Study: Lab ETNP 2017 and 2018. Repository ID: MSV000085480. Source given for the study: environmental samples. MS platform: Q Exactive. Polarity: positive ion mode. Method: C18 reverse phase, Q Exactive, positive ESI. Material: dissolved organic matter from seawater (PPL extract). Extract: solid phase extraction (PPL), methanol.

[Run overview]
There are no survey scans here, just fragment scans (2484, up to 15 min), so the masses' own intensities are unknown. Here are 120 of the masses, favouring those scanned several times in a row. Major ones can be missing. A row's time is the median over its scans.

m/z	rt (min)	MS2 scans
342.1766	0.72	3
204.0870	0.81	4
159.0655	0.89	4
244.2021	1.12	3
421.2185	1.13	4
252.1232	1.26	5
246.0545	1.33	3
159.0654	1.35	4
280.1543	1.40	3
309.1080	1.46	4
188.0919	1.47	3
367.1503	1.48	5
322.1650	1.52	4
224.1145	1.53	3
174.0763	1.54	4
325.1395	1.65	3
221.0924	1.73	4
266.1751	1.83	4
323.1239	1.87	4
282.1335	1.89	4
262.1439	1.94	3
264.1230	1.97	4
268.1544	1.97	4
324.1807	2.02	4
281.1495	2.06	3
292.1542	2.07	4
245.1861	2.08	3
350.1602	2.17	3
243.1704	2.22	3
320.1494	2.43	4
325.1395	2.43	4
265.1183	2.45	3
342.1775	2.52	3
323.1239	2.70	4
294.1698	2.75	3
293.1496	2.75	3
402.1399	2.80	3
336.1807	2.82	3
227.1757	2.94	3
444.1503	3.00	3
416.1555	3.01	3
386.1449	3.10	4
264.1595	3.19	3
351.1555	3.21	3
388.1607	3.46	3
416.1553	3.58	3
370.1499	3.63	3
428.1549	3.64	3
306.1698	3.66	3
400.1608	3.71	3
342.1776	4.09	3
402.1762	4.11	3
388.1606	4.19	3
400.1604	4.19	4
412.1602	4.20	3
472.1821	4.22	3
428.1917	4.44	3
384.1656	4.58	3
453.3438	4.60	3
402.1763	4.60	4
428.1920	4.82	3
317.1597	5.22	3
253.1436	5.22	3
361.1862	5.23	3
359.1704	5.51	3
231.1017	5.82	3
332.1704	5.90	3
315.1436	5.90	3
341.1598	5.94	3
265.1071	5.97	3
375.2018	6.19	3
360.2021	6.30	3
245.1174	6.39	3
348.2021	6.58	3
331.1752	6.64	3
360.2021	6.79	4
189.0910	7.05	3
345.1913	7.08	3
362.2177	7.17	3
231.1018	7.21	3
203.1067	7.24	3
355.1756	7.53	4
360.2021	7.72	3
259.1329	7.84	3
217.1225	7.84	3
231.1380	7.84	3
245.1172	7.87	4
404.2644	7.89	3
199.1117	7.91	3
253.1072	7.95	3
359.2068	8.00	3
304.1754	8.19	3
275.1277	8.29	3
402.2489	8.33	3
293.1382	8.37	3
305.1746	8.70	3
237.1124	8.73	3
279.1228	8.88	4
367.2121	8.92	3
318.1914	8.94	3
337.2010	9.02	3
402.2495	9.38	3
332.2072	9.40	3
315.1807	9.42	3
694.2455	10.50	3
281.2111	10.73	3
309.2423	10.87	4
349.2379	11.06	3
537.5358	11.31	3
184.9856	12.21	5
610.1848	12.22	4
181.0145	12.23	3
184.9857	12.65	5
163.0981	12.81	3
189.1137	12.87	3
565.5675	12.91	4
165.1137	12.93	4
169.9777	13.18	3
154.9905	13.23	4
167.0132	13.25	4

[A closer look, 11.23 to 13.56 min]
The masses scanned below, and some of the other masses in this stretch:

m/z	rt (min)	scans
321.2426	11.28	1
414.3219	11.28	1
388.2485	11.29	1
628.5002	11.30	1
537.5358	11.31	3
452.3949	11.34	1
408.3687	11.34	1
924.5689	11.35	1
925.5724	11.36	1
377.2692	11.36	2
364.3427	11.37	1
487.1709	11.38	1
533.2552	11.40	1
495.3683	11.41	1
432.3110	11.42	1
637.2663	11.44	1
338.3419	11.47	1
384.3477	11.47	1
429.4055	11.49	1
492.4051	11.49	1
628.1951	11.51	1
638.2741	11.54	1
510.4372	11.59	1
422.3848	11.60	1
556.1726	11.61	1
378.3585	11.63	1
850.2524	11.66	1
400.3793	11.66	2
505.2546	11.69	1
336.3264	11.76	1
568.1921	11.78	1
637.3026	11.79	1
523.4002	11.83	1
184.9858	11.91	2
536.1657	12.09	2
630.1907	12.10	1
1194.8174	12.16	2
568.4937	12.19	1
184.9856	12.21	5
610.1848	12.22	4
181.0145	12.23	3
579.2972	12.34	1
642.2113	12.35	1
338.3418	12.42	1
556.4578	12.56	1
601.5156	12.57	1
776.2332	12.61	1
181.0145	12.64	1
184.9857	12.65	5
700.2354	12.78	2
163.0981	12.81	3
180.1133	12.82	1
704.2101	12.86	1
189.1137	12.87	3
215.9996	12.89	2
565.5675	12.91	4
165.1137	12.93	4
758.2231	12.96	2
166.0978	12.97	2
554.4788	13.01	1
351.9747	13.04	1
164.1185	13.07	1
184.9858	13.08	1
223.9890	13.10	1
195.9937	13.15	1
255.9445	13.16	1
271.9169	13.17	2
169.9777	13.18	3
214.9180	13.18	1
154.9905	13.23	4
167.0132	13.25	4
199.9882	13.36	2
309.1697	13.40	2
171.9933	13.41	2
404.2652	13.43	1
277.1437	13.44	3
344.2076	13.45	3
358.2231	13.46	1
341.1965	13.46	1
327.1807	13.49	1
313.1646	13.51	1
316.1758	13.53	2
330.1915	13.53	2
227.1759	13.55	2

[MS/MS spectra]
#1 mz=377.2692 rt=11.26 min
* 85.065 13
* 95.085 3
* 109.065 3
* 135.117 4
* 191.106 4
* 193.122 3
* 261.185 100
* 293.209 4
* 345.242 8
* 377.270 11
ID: Ion formula C23H37O4+; adduct and structure open. Estimated probability 0.99.
Peak formulas, by exact mass: 85.065 C5H9O+; 135.117 C10H15+; 261.185 C17H25O2+ (loss of C6H12O2); 345.242 C22H33O3+ (loss of CH4O); 377.270 C23H37O4+ (precursor)

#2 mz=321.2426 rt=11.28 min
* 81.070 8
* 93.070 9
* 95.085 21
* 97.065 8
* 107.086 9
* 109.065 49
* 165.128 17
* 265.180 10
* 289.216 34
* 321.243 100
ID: Ion formula C20H33O3+; adduct and structure open. Estimated probability 1.00.
Peak formulas, by exact mass: 81.070 C6H9+; 93.070 C7H9+; 95.085 C7H11+; 97.065 C6H9O+; 107.086 C8H11+; 109.065 C7H9O+; 165.128 C11H17O+ (loss of C9H16O2); 265.180 C16H25O3+ (loss of C4H8); 289.216 C19H29O2+ (loss of CH4O); 321.243 C20H33O3+ (precursor)

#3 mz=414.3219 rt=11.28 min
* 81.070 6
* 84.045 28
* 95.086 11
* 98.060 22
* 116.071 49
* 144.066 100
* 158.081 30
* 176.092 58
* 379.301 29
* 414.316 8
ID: C23H44NO5+; most likely C23H43NO5 as [M+H]+. No structure assigned. Estimated probability 0.99.
Peak formulas, by exact mass: 81.070 C6H9+; 84.045 C4H6NO+; 95.086 C7H11+; 98.060 C5H8NO+; 116.071 C5H10NO2+; 144.066 C6H10NO3+; 158.081 C7H12NO3+; 176.092 C7H14NO4+

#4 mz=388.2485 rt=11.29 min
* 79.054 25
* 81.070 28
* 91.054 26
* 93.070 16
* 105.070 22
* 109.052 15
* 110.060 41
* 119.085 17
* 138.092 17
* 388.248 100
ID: Ion formula C23H34NO4+; adduct and structure open. Estimated probability 1.00.
Peak formulas, by exact mass: 79.054 C6H7+; 81.070 C6H9+; 91.054 C7H7+; 93.070 C7H9+; 105.070 C8H9+; 109.052 C6H7NO+•; 110.060 C6H8NO+; 119.085 C9H11+; 138.092 C8H12NO+; 388.248 C23H34NO4+ (precursor)

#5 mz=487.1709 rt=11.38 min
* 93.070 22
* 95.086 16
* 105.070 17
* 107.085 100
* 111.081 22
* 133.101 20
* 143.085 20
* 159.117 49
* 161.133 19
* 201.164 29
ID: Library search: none. Ranked ion formulas (unconfirmed): C36H23O2+, score 0.30. Small ions: 161.133 C12H17+, 159.117 C12H15+, 143.085 C11H11+, 133.101 C10H13+, 111.081 C7H11O+, 107.085 C8H11+, 105.070 C8H9+, 95.086 C7H11+, 93.070 C7H9+.

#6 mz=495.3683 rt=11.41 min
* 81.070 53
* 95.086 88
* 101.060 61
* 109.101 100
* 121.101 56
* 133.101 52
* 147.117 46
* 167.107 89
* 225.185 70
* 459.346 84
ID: C29H51O6+; most likely C29H50O6 as [M+H]+. No structure assigned. Estimated probability 0.85.
Peak formulas, by exact mass: 81.070 C6H9+; 95.086 C7H11+; 101.060 C5H9O2+; 109.101 C8H13+; 121.101 C9H13+; 133.101 C10H13+; 147.117 C11H15+; 167.107 C10H15O2+; 225.185 C14H25O2+; 459.346 C29H47O4+ (loss of 2 H2O)

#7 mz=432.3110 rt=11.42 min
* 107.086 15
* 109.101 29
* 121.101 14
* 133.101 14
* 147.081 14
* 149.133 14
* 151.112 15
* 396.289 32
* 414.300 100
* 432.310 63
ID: Ion formula C26H42NO4+; adduct and structure open. Estimated probability 1.00.
Peak formulas, by exact mass: 107.086 C8H11+; 109.101 C8H13+; 121.101 C9H13+; 133.101 C10H13+; 147.081 C10H11O+; 149.133 C11H17+; 151.112 C10H15O+; 396.289 C26H38NO2+ (loss of 2 H2O); 414.300 C26H40NO3+ (loss of H2O); 432.310 C26H42NO4+ (precursor)

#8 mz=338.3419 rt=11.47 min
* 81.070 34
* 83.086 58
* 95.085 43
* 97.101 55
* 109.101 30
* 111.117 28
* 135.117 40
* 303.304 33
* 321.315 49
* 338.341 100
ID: Ion formula C22H44NO+; adduct and structure open. Estimated probability 1.00. Class: Fatty Acyls.
Peak formulas, by exact mass: 81.070 C6H9+; 83.086 C6H11+; 95.085 C7H11+; 97.101 C7H13+; 109.101 C8H13+; 111.117 C8H15+; 135.117 C10H15+; 303.304 C22H39+ (loss of H2O + NH3); 321.315 C22H41O+ (loss of NH3); 338.341 C22H44NO+ (precursor)

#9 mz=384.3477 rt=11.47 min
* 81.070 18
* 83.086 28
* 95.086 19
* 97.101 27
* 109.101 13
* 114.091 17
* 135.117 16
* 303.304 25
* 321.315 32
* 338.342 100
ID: C23H46NO3+; most likely C23H45NO3 as [M+H]+. No structure assigned. Estimated probability 0.98.
Peak formulas, by exact mass: 81.070 C6H9+; 83.086 C6H11+; 95.086 C7H11+; 97.101 C7H13+; 109.101 C8H13+; 114.091 C6H12NO+; 135.117 C10H15+; 303.304 C22H39+; 321.315 C22H41O+ (loss of CH5NO2); 338.342 C22H44NO+ (loss of CH2O2)
Possible structures for C23H45NO3 [M+H]+ (probability): 14% 23-amino-23-oxotricosanoic acid, NC(=O)CCCCCCCCCCCCCCCCCCCCCC(=O)O; 86% other

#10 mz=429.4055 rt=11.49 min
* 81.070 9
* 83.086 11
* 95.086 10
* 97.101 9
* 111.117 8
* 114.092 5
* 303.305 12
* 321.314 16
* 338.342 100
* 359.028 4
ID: Ion formula C25H53N2O3+; adduct and structure open. Estimated probability 0.97.
Peak formulas, by exact mass: 81.070 C6H9+; 83.086 C6H11+; 95.086 C7H11+; 97.101 C7H13+; 111.117 C8H15+; 114.092 C6H12NO+; 303.305 C22H39+; 321.314 C22H41O+; 338.342 C22H44NO+ (loss of C3H9NO2)

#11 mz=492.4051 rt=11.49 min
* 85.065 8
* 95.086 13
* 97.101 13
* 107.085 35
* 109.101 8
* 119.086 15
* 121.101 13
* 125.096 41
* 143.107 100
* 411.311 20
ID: C30H54NO4+; most likely C30H50O4 as [M+NH4]+. No structure assigned. Estimated probability 0.95.
Peak formulas, by exact mass: 85.065 C5H9O+; 95.086 C7H11+; 97.101 C7H13+; 107.085 C8H11+; 109.101 C8H13+; 119.086 C9H11+; 121.101 C9H13+; 125.096 C8H13O+; 143.107 C8H15O2+

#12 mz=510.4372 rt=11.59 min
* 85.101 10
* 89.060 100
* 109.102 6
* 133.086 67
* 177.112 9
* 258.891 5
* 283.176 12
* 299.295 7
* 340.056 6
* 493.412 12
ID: C27H60NO7+; most likely C27H56O7 as [M+NH4]+. No structure assigned. Estimated probability 0.96.
Peak formulas, by exact mass: 85.101 C6H13+; 109.102 C8H13+; 283.176 C12H27O7+
Possible structures for C27H56O7 [M+NH4]+ (probability): 50% CCCCCCCCCCCCCCCOCCOCCOCCOCCOCCOCCO; 50% other

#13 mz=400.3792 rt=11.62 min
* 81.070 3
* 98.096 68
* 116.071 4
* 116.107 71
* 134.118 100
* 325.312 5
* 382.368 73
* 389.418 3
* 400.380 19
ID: C24H50NO3+; most likely C24H49NO3 as [M+H]+. No structure assigned. Estimated probability 0.99.
Peak formulas, by exact mass: 98.096 C6H12N+; 116.071 C5H10NO2+; 116.107 C6H14NO+; 134.118 C6H16NO2+; 382.368 C24H48NO2+ (loss of H2O); 400.380 C24H50NO3+ (precursor)
Possible structures for C24H49NO3 [M+H]+ (probability): 23% N,N-bis(2-hydroxypropyl)octadecanamide, CCCCCCCCCCCCCCCCCC(=O)N(CC(C)O)CC(C)O; 77% other

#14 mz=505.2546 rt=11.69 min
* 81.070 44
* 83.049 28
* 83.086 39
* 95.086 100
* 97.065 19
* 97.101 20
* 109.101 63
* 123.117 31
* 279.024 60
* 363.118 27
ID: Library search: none. Ranked ion formulas (unconfirmed): C22H43NaO9P+, score 0.52. The first would be C22H43O9P as [M+Na]+. Assuming C22H43NaO9P+: assigned product ions: 363.118 C13H25NaO8P+, 279.024 C7H13NaO8P+, 123.117 C9H15+, 109.101 C8H13+, 97.101 C7H13+, 97.065 C6H9O+, 95.086 C7H11+, 83.086 C6H11+, 83.049 C5H7O+, 81.070 C6H9+.

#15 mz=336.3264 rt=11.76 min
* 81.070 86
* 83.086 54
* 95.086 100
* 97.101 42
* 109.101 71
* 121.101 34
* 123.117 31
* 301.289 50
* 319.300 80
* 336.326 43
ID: Ion formula C22H42NO+; adduct and structure open. Estimated probability 0.99.
Peak formulas, by exact mass: 81.070 C6H9+; 83.086 C6H11+; 95.086 C7H11+; 97.101 C7H13+; 109.101 C8H13+; 121.101 C9H13+; 123.117 C9H15+; 301.289 C22H37+ (loss of H2O + NH3); 319.300 C22H39O+ (loss of NH3); 336.326 C22H42NO+ (precursor)

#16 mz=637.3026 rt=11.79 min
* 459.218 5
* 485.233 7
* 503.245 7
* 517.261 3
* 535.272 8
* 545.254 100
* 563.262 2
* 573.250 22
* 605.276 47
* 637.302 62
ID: C37H41N4O6+; most likely C37H40N4O6 as [M+H]+. No structure assigned. Estimated probability 0.99.
Peak formulas, by exact mass: 503.245 C32H31N4O2+ (loss of C5H10O4); 535.272 C33H35N4O3+ (loss of C4H6O3); 545.254 C34H33N4O3+ (loss of C3H8O3); 573.250 C35H33N4O4+; 605.276 C36H37N4O5+ (loss of CH4O); 637.302 C37H41N4O6+ (precursor)
Possible structures for C37H40N4O6 [M+H]+ (probability): 26% C=Cc1c(C)c2cc3nc(c(CC(=O)OC)c4nc(cc5[nH]c(cc1[nH]2)c(C)c5CC)C(C)=C4C(=O)OC)C(=CCC(=O)OC)C3C; 3% C=Cc1c(C)c2cc3nc(c(CCC(=O)OC)c4nc(cc5[nH]c(cc1[nH]2)c(C)c5CC)C(C)=C4C(=O)OC)C(CCC(=O)O)=C3C; 71% other

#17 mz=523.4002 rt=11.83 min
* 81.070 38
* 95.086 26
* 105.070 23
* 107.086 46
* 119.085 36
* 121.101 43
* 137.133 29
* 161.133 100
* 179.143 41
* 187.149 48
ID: C31H55O6+; most likely C31H54O6 as [M+H]+. No structure assigned. Estimated probability 0.82.
Peak formulas, by exact mass: 81.070 C6H9+; 95.086 C7H11+; 105.070 C8H9+; 107.086 C8H11+; 119.085 C9H11+; 121.101 C9H13+; 137.133 C10H17+; 161.133 C12H17+; 179.143 C12H19O+; 187.149 C14H19+

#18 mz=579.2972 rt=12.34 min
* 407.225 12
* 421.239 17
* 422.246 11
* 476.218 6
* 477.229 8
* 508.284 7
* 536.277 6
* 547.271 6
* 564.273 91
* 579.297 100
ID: C35H39N4O4+; most likely C35H38N4O4 as [M+H]+. No structure assigned. Estimated probability 0.95.
Peak formulas, by exact mass: 477.229 C30H29N4O2+ (loss of C5H10O2); 508.284 C34H38NO3+ (loss of CHN3O); 547.271 C34H35N4O3+ (loss of CH4O); 564.273 C34H36N4O4+•; 579.297 C35H39N4O4+ (precursor)
Possible structures for C35H38N4O4 [M+H]+ (probability): 13% CCC1=C(C)C2=NC1=CC1=C(C)C3=C(O)CC(=C4NC(=C(C)C5=NC(=C2)C(C(C)=O)=C5C)C(C)C4CCC(=O)OC)C3=N1; 6% CCC(O)=C1C2=NC(=C1C)C=C1NC(=C3CC(=O)C4=C(C)C(=CC5=NC(=C2)C(C)=C5CC)N=C34)C(CCC(=O)OC)C1C; 81% other

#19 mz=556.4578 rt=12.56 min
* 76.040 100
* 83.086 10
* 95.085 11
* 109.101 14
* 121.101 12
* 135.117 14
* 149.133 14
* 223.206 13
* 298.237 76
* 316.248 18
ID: Ion formula C32H62NO6+; adduct and structure open. Estimated probability 1.00.
Peak formulas, by exact mass: 76.040 C2H6NO2+; 83.086 C6H11+; 95.085 C7H11+; 109.101 C8H13+; 121.101 C9H13+; 135.117 C10H15+; 149.133 C11H17+; 223.206 C15H27O+; 298.237 C17H32NO3+; 316.248 C17H34NO4+

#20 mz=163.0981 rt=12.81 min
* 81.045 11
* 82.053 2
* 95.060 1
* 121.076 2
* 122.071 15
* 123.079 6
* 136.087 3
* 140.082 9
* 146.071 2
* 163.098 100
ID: Ion formula C8H11N4+; adduct and structure open. Estimated probability 1.00.
Peak formulas, by exact mass: 81.045 C4H5N2+ (loss of C4H6N2); 95.060 C5H7N2+ (loss of C3H4N2); 121.076 C7H9N2+ (loss of CH2N2); 122.071 C6H8N3+ (loss of C2H3N); 123.079 C6H9N3+•; 136.087 C7H10N3+ (loss of HCN); 146.071 C8H8N3+ (loss of NH3); 163.098 C8H11N4+ (precursor)

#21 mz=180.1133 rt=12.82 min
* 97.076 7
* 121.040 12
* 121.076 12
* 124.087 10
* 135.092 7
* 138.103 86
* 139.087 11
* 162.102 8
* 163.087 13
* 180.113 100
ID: C9H14N3O+; most likely C9H13N3O as [M+H]+. No structure assigned. Estimated probability 0.81.
Peak formulas, by exact mass: 97.076 C5H9N2+ (loss of C4H5NO); 121.040 C6H5N2O+ (loss of C3H9N); 121.076 C7H9N2+ (loss of C2H5NO); 124.087 C6H10N3+ (loss of C3H4O); 135.092 C8H11N2+ (loss of CH3NO); 138.103 C7H12N3+ (loss of C2H2O); 139.087 C7H11N2O+ (loss of C2H3N); 162.102 C9H12N3+ (loss of H2O); 163.087 C9H11N2O+ (loss of NH3); 180.113 C9H14N3O+ (precursor)

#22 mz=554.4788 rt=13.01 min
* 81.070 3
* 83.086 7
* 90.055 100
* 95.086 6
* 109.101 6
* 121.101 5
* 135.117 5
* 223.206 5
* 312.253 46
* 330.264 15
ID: Ion formula C33H64NO5+; adduct and structure open. Estimated probability 1.00.
Peak formulas, by exact mass: 83.086 C6H11+; 90.055 C3H8NO2+; 95.086 C7H11+; 109.101 C8H13+; 121.101 C9H13+; 135.117 C10H15+; 223.206 C15H27O+; 312.253 C18H34NO3+; 330.264 C18H36NO4+

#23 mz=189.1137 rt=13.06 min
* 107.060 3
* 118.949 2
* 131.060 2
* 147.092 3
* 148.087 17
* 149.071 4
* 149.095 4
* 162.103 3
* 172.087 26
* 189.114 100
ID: Ion formula C10H13N4+; adduct and structure open. Estimated probability 1.00.
Peak formulas, by exact mass: 107.060 C6H7N2+ (loss of C4H6N2); 131.060 C8H7N2+ (loss of C2H6N2); 147.092 C9H11N2+ (loss of CH2N2); 148.087 C8H10N3+ (loss of C2H3N); 149.095 C8H11N3+•; 162.103 C9H12N3+ (loss of HCN); 172.087 C10H10N3+ (loss of NH3); 189.114 C10H13N4+ (precursor)

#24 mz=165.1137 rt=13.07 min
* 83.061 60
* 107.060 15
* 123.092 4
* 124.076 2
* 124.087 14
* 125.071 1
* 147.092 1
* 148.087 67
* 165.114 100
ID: Ion formula C8H13N4+; adduct and structure open. Estimated probability 1.00.
Peak formulas, by exact mass: 83.061 C4H7N2+ (loss of C4H6N2); 107.060 C6H7N2+ (loss of C2H6N2); 123.092 C7H11N2+ (loss of CH2N2); 124.087 C6H10N3+ (loss of C2H3N); 148.087 C8H10N3+ (loss of NH3); 165.114 C8H13N4+ (precursor)

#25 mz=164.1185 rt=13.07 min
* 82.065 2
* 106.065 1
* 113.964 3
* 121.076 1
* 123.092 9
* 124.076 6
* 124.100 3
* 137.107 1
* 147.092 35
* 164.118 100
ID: C9H14N3+; most likely C9H13N3 as [M+H]+. No structure assigned. Estimated probability 0.76.
Peak formulas, by exact mass: 82.065 C5H8N+ (loss of C4H6N2); 106.065 C7H8N+ (loss of C2H6N2); 121.076 C7H9N2+ (loss of C2H5N); 123.092 C7H11N2+ (loss of C2H3N); 137.107 C8H13N2+ (loss of HCN); 147.092 C9H11N2+ (loss of NH3); 164.118 C9H14N3+ (precursor)

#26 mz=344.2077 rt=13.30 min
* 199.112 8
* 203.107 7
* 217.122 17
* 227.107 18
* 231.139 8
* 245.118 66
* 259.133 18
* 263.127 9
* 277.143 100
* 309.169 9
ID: C17H30NO6+; most likely C17H26O6 as [M+NH4]+. No structure assigned. Estimated probability 0.99.
Peak formulas, by exact mass: 199.112 C14H15O+; 217.122 C14H17O2+; 227.107 C15H15O2+; 231.139 C15H19O2+; 245.118 C15H17O3+; 259.133 C16H19O3+; 263.127 C15H19O4+; 277.143 C16H21O4+; 309.169 C17H25O5+ (loss of H2O + NH3)

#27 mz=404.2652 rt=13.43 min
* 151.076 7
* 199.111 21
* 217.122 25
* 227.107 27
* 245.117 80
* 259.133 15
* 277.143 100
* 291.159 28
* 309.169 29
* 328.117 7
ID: C20H38NO7+; most likely C20H34O7 as [M+NH4]+. No structure assigned. Much of the strong signal is not assigned to this ion.

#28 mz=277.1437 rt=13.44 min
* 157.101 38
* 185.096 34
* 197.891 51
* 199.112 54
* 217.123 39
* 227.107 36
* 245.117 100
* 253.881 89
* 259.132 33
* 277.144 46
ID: Ion formula C16H21O4+; adduct and structure open. Estimated probability 1.00.
Peak formulas, by exact mass: 157.101 C12H13+ (loss of C4H8O4); 185.096 C13H13O+ (loss of C3H8O3); 199.112 C14H15O+ (loss of C2H6O3); 217.123 C14H17O2+ (loss of C2H4O2); 227.107 C15H15O2+; 245.117 C15H17O3+ (loss of CH4O); 259.132 C16H19O3+ (loss of H2O); 277.144 C16H21O4+ (precursor)

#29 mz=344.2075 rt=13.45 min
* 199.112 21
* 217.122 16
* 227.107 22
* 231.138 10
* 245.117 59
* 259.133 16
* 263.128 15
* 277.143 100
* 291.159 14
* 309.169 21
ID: C17H30NO6+; most likely C17H26O6 as [M+NH4]+. No structure assigned. Estimated probability 0.99.
Peak formulas, by exact mass: 199.112 C14H15O+; 217.122 C14H17O2+; 227.107 C15H15O2+; 231.138 C15H19O2+; 245.117 C15H17O3+; 259.133 C16H19O3+; 263.128 C15H19O4+; 277.143 C16H21O4+; 291.159 C17H23O4+ (loss of 2 H2O + NH3); 309.169 C17H25O5+ (loss of H2O + NH3)

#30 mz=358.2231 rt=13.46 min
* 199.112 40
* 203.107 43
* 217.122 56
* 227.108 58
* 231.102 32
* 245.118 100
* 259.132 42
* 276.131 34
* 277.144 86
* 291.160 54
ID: Best ion formula, uncertain: C18H32NO6+. Estimated probability 0.81.
Peak formulas, by exact mass: 227.108 C15H15O2+; 245.118 C15H17O3+; 259.132 C16H19O3+; 277.144 C16H21O4+; 291.160 C17H23O4+

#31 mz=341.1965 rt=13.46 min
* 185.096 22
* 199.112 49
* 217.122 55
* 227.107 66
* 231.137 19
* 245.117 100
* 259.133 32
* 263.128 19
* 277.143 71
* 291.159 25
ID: C18H29O6+; most likely C18H28O6 as [M+H]+. No structure assigned. Estimated probability 0.98.
Peak formulas, by exact mass: 185.096 C13H13O+; 227.107 C15H15O2+; 231.137 C15H19O2+; 245.117 C15H17O3+; 259.133 C16H19O3+; 263.128 C15H19O4+; 277.143 C16H21O4+; 291.159 C17H23O4+

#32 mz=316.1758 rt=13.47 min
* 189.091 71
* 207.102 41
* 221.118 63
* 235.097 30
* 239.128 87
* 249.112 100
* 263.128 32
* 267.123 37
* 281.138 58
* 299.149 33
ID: C15H26NO6+; most likely C15H22O6 as [M+NH4]+. No structure assigned. Estimated probability 1.00.
Peak formulas, by exact mass: 189.091 C12H13O2+; 207.102 C12H15O3+; 221.118 C13H17O3+; 235.097 C13H15O4+; 239.128 C13H19O4+ (loss of C2H7NO2); 249.112 C14H17O4+; 263.128 C15H19O4+ (loss of 2 H2O + NH3); 267.123 C14H19O5+; 281.138 C15H21O5+ (loss of H2O + NH3); 299.149 C15H23O6+ (loss of NH3)

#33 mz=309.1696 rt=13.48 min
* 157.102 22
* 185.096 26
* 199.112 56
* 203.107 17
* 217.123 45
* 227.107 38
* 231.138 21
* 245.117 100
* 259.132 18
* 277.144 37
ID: Ion formula C17H25O5+; adduct and structure open. Estimated probability 1.00.
Peak formulas, by exact mass: 157.102 C12H13+ (loss of C5H12O5); 199.112 C14H15O+; 203.107 C13H15O2+ (loss of C4H10O3); 217.123 C14H17O2+ (loss of C3H8O3); 227.107 C15H15O2+; 231.138 C15H19O2+ (loss of C2H6O3); 245.117 C15H17O3+; 259.132 C16H19O3+; 277.144 C16H21O4+ (loss of CH4O)

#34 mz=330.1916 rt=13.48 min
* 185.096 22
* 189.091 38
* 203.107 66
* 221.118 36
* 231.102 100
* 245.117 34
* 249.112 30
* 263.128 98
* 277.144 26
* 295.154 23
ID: C16H28NO6+; most likely C16H24O6 as [M+NH4]+. No structure assigned. Estimated probability 0.98.
Peak formulas, by exact mass: 185.096 C13H13O+; 203.107 C13H15O2+; 221.118 C13H17O3+; 231.102 C14H15O3+; 245.117 C15H17O3+; 249.112 C14H17O4+; 263.128 C15H19O4+; 277.144 C16H21O4+ (loss of 2 H2O + NH3); 295.154 C16H23O5+ (loss of H2O + NH3)

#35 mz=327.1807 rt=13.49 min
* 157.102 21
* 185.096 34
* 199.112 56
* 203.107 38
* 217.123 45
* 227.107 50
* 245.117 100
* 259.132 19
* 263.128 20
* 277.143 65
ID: C17H27O6+; most likely C17H26O6 as [M+H]+. No structure assigned. Estimated probability 0.98.
Peak formulas, by exact mass: 157.102 C12H13+; 199.112 C14H15O+; 217.123 C14H17O2+; 227.107 C15H15O2+; 245.117 C15H17O3+; 259.132 C16H19O3+; 263.128 C15H19O4+; 277.143 C16H21O4+

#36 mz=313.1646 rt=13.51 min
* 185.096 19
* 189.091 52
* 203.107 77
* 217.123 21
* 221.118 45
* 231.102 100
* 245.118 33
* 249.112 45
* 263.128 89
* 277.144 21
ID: Ion formula C16H25O6+; adduct and structure open. Estimated probability 1.00.
Peak formulas, by exact mass: 185.096 C13H13O+; 203.107 C13H15O2+; 217.123 C14H17O2+; 221.118 C13H17O3+ (loss of C3H8O3); 231.102 C14H15O3+; 245.118 C15H17O3+; 249.112 C14H17O4+; 263.128 C15H19O4+; 277.144 C16H21O4+ (loss of 2 H2O)

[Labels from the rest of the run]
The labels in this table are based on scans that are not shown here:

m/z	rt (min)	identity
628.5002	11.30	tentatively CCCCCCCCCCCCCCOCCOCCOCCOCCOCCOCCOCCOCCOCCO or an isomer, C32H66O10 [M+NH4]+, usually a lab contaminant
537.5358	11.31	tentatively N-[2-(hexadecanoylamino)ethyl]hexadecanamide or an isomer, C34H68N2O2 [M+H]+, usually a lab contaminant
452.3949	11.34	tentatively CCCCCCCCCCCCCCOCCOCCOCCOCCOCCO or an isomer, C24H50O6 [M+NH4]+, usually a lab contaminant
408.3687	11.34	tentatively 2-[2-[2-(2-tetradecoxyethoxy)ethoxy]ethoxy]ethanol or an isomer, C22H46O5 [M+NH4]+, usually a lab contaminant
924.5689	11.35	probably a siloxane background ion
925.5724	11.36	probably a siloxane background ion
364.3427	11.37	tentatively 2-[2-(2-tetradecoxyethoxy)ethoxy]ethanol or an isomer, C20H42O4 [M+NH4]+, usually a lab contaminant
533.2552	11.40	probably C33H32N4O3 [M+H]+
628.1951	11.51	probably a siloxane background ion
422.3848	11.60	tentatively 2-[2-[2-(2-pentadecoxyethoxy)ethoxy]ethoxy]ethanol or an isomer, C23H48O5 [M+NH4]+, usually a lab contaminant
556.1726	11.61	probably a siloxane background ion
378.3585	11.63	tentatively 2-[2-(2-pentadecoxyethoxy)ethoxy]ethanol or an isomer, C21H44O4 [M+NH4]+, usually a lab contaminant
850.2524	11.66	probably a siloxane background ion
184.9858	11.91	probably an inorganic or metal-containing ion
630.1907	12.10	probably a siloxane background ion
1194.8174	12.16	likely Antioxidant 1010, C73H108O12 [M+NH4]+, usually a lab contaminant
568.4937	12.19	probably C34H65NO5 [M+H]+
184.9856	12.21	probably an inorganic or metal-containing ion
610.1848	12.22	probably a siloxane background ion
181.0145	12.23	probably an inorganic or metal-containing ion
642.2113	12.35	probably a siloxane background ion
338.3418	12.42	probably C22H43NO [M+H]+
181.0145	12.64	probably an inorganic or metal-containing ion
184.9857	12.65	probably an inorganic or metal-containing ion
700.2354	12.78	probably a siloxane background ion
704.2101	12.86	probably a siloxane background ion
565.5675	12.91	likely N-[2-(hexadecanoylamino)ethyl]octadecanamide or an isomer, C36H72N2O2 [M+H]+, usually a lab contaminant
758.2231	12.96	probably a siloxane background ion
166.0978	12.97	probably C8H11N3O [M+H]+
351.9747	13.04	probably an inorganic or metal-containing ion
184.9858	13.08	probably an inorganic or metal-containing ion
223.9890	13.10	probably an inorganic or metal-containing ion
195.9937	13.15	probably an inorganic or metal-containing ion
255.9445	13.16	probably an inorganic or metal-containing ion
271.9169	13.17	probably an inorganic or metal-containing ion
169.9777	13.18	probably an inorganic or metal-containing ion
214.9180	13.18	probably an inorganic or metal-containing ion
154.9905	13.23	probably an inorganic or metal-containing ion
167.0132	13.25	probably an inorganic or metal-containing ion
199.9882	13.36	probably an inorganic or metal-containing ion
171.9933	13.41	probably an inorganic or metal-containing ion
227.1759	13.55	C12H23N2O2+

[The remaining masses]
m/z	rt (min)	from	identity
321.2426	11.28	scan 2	C20H33O3+
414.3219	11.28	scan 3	probably C23H43NO5 [M+H]+
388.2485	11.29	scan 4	C23H34NO4+
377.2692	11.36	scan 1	C23H37O4+
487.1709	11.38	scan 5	no label
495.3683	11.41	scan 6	probably C29H50O6 [M+H]+
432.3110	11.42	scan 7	C26H42NO4+
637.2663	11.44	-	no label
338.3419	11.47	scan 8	C22H44NO+
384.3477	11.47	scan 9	probably C23H45NO3 [M+H]+
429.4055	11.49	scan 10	C25H53N2O3+
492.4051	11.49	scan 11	probably C30H50O4 [M+NH4]+
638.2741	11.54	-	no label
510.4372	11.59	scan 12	probably C27H56O7 [M+NH4]+
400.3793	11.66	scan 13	probably C24H49NO3 [M+H]+
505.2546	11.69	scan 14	no label
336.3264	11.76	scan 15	C22H42NO+
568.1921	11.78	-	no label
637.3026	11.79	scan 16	probably C37H40N4O6 [M+H]+
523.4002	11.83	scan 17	probably C31H54O6 [M+H]+
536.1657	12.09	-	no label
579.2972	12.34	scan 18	probably C35H38N4O4 [M+H]+
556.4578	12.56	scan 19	C32H62NO6+
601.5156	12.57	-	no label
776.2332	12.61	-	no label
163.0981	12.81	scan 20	C8H11N4+
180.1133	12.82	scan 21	probably C9H13N3O [M+H]+
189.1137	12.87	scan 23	C10H13N4+
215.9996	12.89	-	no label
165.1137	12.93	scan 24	C8H13N4+
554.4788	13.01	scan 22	C33H64NO5+
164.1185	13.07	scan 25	probably C9H13N3 [M+H]+
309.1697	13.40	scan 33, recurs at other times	C17H25O5+ (perhaps background, or a peak's tail)
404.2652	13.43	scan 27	probably C20H34O7 [M+NH4]+ (the spectrum may be mixed)
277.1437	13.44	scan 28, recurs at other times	C16H21O4+ (perhaps background, or a peak's tail)
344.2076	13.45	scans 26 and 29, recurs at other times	probably C17H26O6 [M+NH4]+ (perhaps background, or a peak's tail)
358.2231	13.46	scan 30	tentatively C18H32NO6+
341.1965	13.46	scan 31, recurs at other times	probably C18H28O6 [M+H]+ (perhaps background, or a peak's tail)
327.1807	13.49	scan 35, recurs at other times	probably C17H26O6 [M+H]+ (perhaps background, or a peak's tail)
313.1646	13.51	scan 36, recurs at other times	C16H25O6+ (perhaps background, or a peak's tail)
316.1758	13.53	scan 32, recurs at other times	probably C15H22O6 [M+NH4]+ (perhaps background, or a peak's tail)
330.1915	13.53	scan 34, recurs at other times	probably C16H24O6 [M+NH4]+ (perhaps background, or a peak's tail)